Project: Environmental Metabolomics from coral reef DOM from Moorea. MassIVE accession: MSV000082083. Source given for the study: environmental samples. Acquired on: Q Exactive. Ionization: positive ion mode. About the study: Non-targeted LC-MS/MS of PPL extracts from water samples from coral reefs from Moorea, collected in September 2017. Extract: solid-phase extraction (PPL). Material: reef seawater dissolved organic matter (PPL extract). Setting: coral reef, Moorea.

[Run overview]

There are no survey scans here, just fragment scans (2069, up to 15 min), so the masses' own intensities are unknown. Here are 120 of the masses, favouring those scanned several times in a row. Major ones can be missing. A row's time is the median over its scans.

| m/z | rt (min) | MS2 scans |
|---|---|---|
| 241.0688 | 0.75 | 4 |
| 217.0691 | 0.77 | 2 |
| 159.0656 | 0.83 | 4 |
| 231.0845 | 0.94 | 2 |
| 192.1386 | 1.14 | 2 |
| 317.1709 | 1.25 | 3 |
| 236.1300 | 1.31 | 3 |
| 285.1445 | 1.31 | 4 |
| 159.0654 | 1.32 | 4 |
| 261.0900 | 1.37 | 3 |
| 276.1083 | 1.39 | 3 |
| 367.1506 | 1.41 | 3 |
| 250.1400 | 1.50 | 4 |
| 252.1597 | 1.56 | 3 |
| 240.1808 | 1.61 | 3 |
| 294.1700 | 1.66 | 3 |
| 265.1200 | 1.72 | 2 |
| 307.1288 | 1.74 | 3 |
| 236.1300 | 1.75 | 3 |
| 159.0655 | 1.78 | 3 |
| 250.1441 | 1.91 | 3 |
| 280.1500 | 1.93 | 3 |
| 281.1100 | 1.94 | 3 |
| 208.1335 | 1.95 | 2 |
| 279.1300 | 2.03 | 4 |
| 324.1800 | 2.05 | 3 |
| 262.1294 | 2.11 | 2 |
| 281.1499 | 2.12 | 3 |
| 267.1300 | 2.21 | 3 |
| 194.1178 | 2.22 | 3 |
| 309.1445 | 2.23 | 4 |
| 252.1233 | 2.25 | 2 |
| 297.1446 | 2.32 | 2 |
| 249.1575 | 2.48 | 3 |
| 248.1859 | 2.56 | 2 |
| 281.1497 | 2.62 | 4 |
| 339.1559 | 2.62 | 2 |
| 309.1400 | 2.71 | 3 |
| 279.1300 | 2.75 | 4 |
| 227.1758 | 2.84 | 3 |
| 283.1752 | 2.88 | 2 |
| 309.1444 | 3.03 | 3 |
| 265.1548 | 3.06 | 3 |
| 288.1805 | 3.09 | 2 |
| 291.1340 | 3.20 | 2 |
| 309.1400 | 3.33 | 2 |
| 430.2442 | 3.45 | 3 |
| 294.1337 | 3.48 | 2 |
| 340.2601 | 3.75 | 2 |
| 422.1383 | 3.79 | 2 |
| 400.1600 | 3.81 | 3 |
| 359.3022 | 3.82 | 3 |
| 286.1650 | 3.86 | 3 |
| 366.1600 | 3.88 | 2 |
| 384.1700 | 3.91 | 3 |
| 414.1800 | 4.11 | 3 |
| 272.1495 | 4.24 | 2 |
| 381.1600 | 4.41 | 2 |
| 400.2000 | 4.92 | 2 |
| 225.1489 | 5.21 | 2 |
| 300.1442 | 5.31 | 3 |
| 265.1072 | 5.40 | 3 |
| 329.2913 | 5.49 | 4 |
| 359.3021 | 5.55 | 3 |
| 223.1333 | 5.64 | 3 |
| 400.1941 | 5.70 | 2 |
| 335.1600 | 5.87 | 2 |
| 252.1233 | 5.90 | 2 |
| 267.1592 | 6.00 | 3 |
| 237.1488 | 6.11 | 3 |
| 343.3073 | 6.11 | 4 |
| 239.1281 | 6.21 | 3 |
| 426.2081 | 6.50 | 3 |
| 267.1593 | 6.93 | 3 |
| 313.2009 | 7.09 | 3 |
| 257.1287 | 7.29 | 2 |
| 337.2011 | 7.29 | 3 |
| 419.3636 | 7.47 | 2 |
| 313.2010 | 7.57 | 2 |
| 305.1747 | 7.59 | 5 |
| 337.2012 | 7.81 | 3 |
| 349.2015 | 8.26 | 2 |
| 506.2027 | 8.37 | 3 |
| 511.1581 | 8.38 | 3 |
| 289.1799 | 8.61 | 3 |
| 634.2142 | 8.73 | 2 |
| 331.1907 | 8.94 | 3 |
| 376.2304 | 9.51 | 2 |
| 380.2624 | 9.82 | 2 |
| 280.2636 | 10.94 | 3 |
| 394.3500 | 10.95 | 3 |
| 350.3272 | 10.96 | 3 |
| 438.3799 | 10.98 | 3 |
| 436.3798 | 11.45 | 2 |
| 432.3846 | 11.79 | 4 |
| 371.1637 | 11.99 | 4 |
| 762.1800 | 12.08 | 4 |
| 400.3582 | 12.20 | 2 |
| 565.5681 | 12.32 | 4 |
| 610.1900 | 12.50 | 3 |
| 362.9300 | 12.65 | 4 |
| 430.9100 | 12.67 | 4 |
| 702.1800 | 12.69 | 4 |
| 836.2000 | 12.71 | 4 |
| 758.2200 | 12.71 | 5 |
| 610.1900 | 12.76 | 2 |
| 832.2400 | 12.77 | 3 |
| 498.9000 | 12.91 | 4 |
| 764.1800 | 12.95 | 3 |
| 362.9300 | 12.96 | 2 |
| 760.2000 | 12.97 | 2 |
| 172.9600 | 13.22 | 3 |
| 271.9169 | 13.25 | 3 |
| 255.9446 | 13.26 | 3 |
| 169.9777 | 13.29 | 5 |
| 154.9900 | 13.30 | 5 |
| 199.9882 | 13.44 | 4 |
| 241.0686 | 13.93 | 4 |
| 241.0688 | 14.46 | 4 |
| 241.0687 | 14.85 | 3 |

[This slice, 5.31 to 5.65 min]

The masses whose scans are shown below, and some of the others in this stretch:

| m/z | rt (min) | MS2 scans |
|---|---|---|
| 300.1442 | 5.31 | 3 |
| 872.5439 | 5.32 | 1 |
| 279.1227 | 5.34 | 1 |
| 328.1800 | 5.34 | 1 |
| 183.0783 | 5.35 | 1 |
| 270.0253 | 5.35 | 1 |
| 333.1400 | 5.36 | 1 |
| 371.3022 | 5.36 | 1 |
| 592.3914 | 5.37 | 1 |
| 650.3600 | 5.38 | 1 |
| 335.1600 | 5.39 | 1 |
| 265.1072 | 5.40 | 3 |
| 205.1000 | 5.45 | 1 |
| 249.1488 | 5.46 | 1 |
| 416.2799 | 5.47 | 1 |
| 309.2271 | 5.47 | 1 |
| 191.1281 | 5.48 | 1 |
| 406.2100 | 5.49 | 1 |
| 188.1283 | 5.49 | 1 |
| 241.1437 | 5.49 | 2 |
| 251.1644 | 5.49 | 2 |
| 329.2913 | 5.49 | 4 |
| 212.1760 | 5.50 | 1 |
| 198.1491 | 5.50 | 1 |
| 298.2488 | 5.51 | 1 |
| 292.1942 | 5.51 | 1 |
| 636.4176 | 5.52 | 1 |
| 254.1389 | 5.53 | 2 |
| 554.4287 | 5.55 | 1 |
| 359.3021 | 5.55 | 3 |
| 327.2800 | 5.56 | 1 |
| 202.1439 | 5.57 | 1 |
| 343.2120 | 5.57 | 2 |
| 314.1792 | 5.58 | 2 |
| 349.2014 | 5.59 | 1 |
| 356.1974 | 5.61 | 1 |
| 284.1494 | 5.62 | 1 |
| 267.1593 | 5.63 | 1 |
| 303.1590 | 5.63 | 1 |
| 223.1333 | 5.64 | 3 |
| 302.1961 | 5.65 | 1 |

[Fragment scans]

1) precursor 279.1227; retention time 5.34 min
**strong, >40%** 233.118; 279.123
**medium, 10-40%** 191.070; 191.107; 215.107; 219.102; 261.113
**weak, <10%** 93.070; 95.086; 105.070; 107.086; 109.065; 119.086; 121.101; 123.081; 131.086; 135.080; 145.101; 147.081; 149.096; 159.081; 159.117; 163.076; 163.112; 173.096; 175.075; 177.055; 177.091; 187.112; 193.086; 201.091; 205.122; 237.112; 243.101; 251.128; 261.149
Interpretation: Ion formula C15H19O5+; adduct and structure open. Confidence 1.00.

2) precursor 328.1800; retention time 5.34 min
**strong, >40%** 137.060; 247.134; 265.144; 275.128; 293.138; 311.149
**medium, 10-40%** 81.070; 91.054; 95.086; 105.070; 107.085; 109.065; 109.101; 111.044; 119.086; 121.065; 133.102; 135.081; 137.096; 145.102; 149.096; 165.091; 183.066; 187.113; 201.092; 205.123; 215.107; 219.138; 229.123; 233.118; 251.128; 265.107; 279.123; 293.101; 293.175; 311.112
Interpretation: Fragments with one fitting formula: 165.091 C10H13O2+, 137.060 C8H9O2+, 133.102 C10H13+, 119.086 C9H11+, 105.070 C8H9+.

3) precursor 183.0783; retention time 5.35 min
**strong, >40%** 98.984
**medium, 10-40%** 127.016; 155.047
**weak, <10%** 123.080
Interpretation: C6H15O4P, seen as [M+H]+; assigned to Triethyl phosphate, CCOP(=O)(OCC)OCC. Confidence 0.98. Class: Organic phosphoric acids and derivatives.
Chance of each structure for C6H15O4P [M+H]+:
  Triethyl phosphate, CCOP(=O)(OCC)OCC (0.98)
  not listed (0.02)

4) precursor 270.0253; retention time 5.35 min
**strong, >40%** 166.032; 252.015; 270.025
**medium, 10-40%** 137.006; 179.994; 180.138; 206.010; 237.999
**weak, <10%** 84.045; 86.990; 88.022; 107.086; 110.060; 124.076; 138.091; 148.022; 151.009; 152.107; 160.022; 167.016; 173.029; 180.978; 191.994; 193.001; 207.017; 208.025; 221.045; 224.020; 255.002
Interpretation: C11H12NO3S2+; most likely C11H11NO3S2 as [M+H]+. No structure assigned. Confidence 0.73.

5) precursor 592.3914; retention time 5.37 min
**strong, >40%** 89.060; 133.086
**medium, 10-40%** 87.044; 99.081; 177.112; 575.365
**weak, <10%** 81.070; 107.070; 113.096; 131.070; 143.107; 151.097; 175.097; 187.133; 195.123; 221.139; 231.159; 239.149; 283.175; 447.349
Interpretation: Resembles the [M+NH4]+ spectrum of dodecaethylene glycol (OCCOCCOCCOCCOCCOCCOCCOCCOCCOCCOCCOCCO, m/z 564.3590); the precursor differs by +C2H4. That gives C26H54O13 ([M+NH4]+). The formula is firmer than the structure.

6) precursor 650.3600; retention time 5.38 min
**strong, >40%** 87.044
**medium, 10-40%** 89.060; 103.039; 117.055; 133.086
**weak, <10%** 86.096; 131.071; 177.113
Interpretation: C27H56NO16+; most likely C27H52O16 as [M+NH4]+. No structure assigned. Confidence 0.96.

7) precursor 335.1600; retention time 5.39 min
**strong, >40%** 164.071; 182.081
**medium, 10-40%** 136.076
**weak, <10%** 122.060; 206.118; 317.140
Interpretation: Ion formula C17H23N2O5+; adduct and structure open. Confidence 0.97.
Chance of each structure for C17H22N2O5 [M+H]+:
  CC(=O)c1c(C)[nH]c(C(=O)N2CC3COCCC3(C(=O)O)C2)c1C (0.18)
  not listed (0.82)

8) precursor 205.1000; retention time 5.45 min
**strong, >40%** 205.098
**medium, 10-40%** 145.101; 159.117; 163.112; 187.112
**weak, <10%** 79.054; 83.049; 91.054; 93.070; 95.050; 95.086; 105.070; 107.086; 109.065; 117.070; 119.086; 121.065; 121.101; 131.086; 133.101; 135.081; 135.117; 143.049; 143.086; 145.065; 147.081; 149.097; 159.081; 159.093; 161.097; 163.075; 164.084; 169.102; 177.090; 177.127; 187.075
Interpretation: Best ion formula, uncertain: C11H13N2O2+. Confidence 0.83.

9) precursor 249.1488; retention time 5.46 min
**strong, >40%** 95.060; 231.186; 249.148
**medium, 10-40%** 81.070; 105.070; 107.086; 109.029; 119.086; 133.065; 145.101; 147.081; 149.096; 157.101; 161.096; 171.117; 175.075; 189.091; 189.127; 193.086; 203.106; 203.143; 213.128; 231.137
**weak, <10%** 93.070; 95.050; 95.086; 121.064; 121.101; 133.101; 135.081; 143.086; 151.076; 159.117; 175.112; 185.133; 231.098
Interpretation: C15H21O3+; most likely C15H20O3 as [M+H]+. No structure assigned. Confidence 0.83.

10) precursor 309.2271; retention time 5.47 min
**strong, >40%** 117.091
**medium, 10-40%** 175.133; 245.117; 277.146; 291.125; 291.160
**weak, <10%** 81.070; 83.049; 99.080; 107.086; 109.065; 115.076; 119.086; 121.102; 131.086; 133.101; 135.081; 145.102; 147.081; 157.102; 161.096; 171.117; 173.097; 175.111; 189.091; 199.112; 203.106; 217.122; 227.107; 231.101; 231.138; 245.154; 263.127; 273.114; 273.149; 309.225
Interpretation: C15H33O6+; most likely C15H32O6 as [M+H]+. No structure assigned. Confidence 0.99.

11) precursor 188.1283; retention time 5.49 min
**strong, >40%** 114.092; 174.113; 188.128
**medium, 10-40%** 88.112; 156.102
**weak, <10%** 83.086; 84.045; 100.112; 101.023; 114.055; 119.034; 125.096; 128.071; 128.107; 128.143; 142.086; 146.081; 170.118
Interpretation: C9H18NO3+; most likely C9H17NO3 as [M+H]+. No structure assigned. Confidence 0.93.
Chance of each structure for C9H17NO3 [M+H]+:
  methyl 3-(3-methylbutylamino)-3-oxopropanoate, COC(=O)CC(=O)NCCC(C)C (0.11)
  not listed (0.89)

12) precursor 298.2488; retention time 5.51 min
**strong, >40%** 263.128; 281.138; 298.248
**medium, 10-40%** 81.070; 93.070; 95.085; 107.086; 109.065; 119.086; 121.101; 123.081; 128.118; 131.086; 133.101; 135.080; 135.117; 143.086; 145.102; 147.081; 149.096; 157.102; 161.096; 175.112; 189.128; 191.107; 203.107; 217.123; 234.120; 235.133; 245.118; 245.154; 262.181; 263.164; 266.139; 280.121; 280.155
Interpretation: Fragments with one fitting formula: 128.118 C6H14N3+, 121.101 C9H13+, 119.086 C9H11+, 107.086 C8H11+, 81.070 C6H9+.

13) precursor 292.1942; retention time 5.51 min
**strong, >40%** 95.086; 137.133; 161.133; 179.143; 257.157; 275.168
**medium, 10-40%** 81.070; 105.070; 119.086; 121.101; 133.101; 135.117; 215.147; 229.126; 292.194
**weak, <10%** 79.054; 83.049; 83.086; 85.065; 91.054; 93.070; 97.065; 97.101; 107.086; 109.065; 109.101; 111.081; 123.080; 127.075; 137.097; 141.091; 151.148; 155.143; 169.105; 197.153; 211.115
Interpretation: Ranked ion formulas (unconfirmed): C14H30NO3S+ 0.88. Losses from the precursor: NH3 to 275.168, H2O + NH3 to 257.157. Fragments with one fitting formula: 97.101 C7H13+, 91.054 C7H7+, 83.086 C6H11+, 81.070 C6H9+.

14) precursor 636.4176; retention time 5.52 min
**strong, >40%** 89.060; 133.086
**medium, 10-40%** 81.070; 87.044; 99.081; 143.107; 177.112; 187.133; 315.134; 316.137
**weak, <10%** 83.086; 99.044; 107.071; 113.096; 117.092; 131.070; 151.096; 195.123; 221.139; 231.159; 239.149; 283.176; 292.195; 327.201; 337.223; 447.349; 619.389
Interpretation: C28H62NO14+; most likely C28H58O14 as [M+NH4]+. No structure assigned. Confidence 0.98.

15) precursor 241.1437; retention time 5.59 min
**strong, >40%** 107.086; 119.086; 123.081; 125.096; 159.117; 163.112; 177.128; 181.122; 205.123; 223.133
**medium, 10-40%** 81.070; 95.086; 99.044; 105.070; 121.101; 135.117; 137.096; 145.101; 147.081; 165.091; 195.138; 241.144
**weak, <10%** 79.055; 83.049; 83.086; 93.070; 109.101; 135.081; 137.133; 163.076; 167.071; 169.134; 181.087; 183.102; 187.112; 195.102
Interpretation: C13H21O4+; most likely C13H20O4 as [M+H]+. No structure assigned. Confidence 0.86.

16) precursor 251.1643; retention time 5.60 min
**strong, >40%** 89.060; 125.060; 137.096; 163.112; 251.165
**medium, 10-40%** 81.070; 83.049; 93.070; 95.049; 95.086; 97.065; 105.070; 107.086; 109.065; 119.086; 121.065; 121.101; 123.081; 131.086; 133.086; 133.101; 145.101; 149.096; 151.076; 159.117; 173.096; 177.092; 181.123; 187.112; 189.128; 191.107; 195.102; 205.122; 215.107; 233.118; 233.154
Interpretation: C15H23O3+; most likely C15H22O3 as [M+H]+. No structure assigned. Confidence 0.71.

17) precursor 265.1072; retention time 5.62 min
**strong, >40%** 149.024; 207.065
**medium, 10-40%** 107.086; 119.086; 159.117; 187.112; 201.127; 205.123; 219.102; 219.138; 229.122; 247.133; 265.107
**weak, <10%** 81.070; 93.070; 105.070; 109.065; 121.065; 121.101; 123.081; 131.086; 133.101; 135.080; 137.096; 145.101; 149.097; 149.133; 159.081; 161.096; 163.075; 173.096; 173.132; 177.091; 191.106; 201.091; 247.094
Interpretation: Ion formula C14H17O5+; adduct and structure open. Confidence 1.00.

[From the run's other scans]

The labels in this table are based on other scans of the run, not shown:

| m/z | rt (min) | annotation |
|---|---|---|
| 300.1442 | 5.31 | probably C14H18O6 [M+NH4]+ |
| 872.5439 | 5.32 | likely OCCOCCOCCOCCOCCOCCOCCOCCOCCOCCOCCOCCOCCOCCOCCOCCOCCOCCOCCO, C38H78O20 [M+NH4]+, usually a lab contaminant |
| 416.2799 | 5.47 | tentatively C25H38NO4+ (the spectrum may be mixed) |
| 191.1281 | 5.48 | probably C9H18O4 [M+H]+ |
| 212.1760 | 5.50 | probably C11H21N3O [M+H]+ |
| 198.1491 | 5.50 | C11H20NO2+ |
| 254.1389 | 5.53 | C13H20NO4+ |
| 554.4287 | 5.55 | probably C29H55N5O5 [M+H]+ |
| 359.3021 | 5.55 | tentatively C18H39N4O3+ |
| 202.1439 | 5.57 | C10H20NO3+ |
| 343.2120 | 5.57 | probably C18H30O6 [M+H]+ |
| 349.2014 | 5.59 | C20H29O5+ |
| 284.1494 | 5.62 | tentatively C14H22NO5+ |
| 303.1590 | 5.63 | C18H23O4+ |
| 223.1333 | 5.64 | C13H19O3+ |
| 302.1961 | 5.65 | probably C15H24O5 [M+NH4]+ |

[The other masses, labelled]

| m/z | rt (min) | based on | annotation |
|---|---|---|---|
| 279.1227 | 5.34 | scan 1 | C15H19O5+ |
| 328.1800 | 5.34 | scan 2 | no label |
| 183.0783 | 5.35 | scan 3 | Triethyl phosphate, C6H15O4P [M+H]+, usually a lab contaminant |
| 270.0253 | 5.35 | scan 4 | probably C11H11NO3S2 [M+H]+ |
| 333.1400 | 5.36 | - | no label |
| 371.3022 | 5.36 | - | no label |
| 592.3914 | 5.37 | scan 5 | probably C26H54O13 [M+NH4]+, in a PEG-type series, so probably a contaminant |
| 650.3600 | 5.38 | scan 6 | probably C27H52O16 [M+NH4]+ |
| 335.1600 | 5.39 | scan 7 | C17H23N2O5+ |
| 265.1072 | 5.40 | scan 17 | C14H17O5+ |
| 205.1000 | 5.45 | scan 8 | tentatively C11H13N2O2+ |
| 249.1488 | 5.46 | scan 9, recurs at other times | probably C15H20O3 [M+H]+ (perhaps background, or a peak's tail) |
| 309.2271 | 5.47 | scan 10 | probably C15H32O6 [M+H]+ |
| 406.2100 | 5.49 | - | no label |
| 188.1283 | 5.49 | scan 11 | probably C9H17NO3 [M+H]+ |
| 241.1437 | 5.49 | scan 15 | probably C13H20O4 [M+H]+ |
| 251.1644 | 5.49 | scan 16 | probably C15H22O3 [M+H]+ |
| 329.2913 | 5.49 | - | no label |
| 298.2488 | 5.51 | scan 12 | no label |
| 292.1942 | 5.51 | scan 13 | no label |
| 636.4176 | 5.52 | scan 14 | probably C28H58O14 [M+NH4]+, in a PEG-type series, so probably a contaminant |
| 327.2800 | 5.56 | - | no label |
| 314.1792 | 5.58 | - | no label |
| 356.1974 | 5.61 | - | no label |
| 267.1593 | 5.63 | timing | probably [M+H-H2O]+ of the molecule that gives 302.1961 (C15H24O5) |

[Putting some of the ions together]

- At 5.65 min, 2 masses probably come from one molecule, C15H24O5: 302.1961 [M+NH4]+ and 267.1593 [M+H-H2O]+.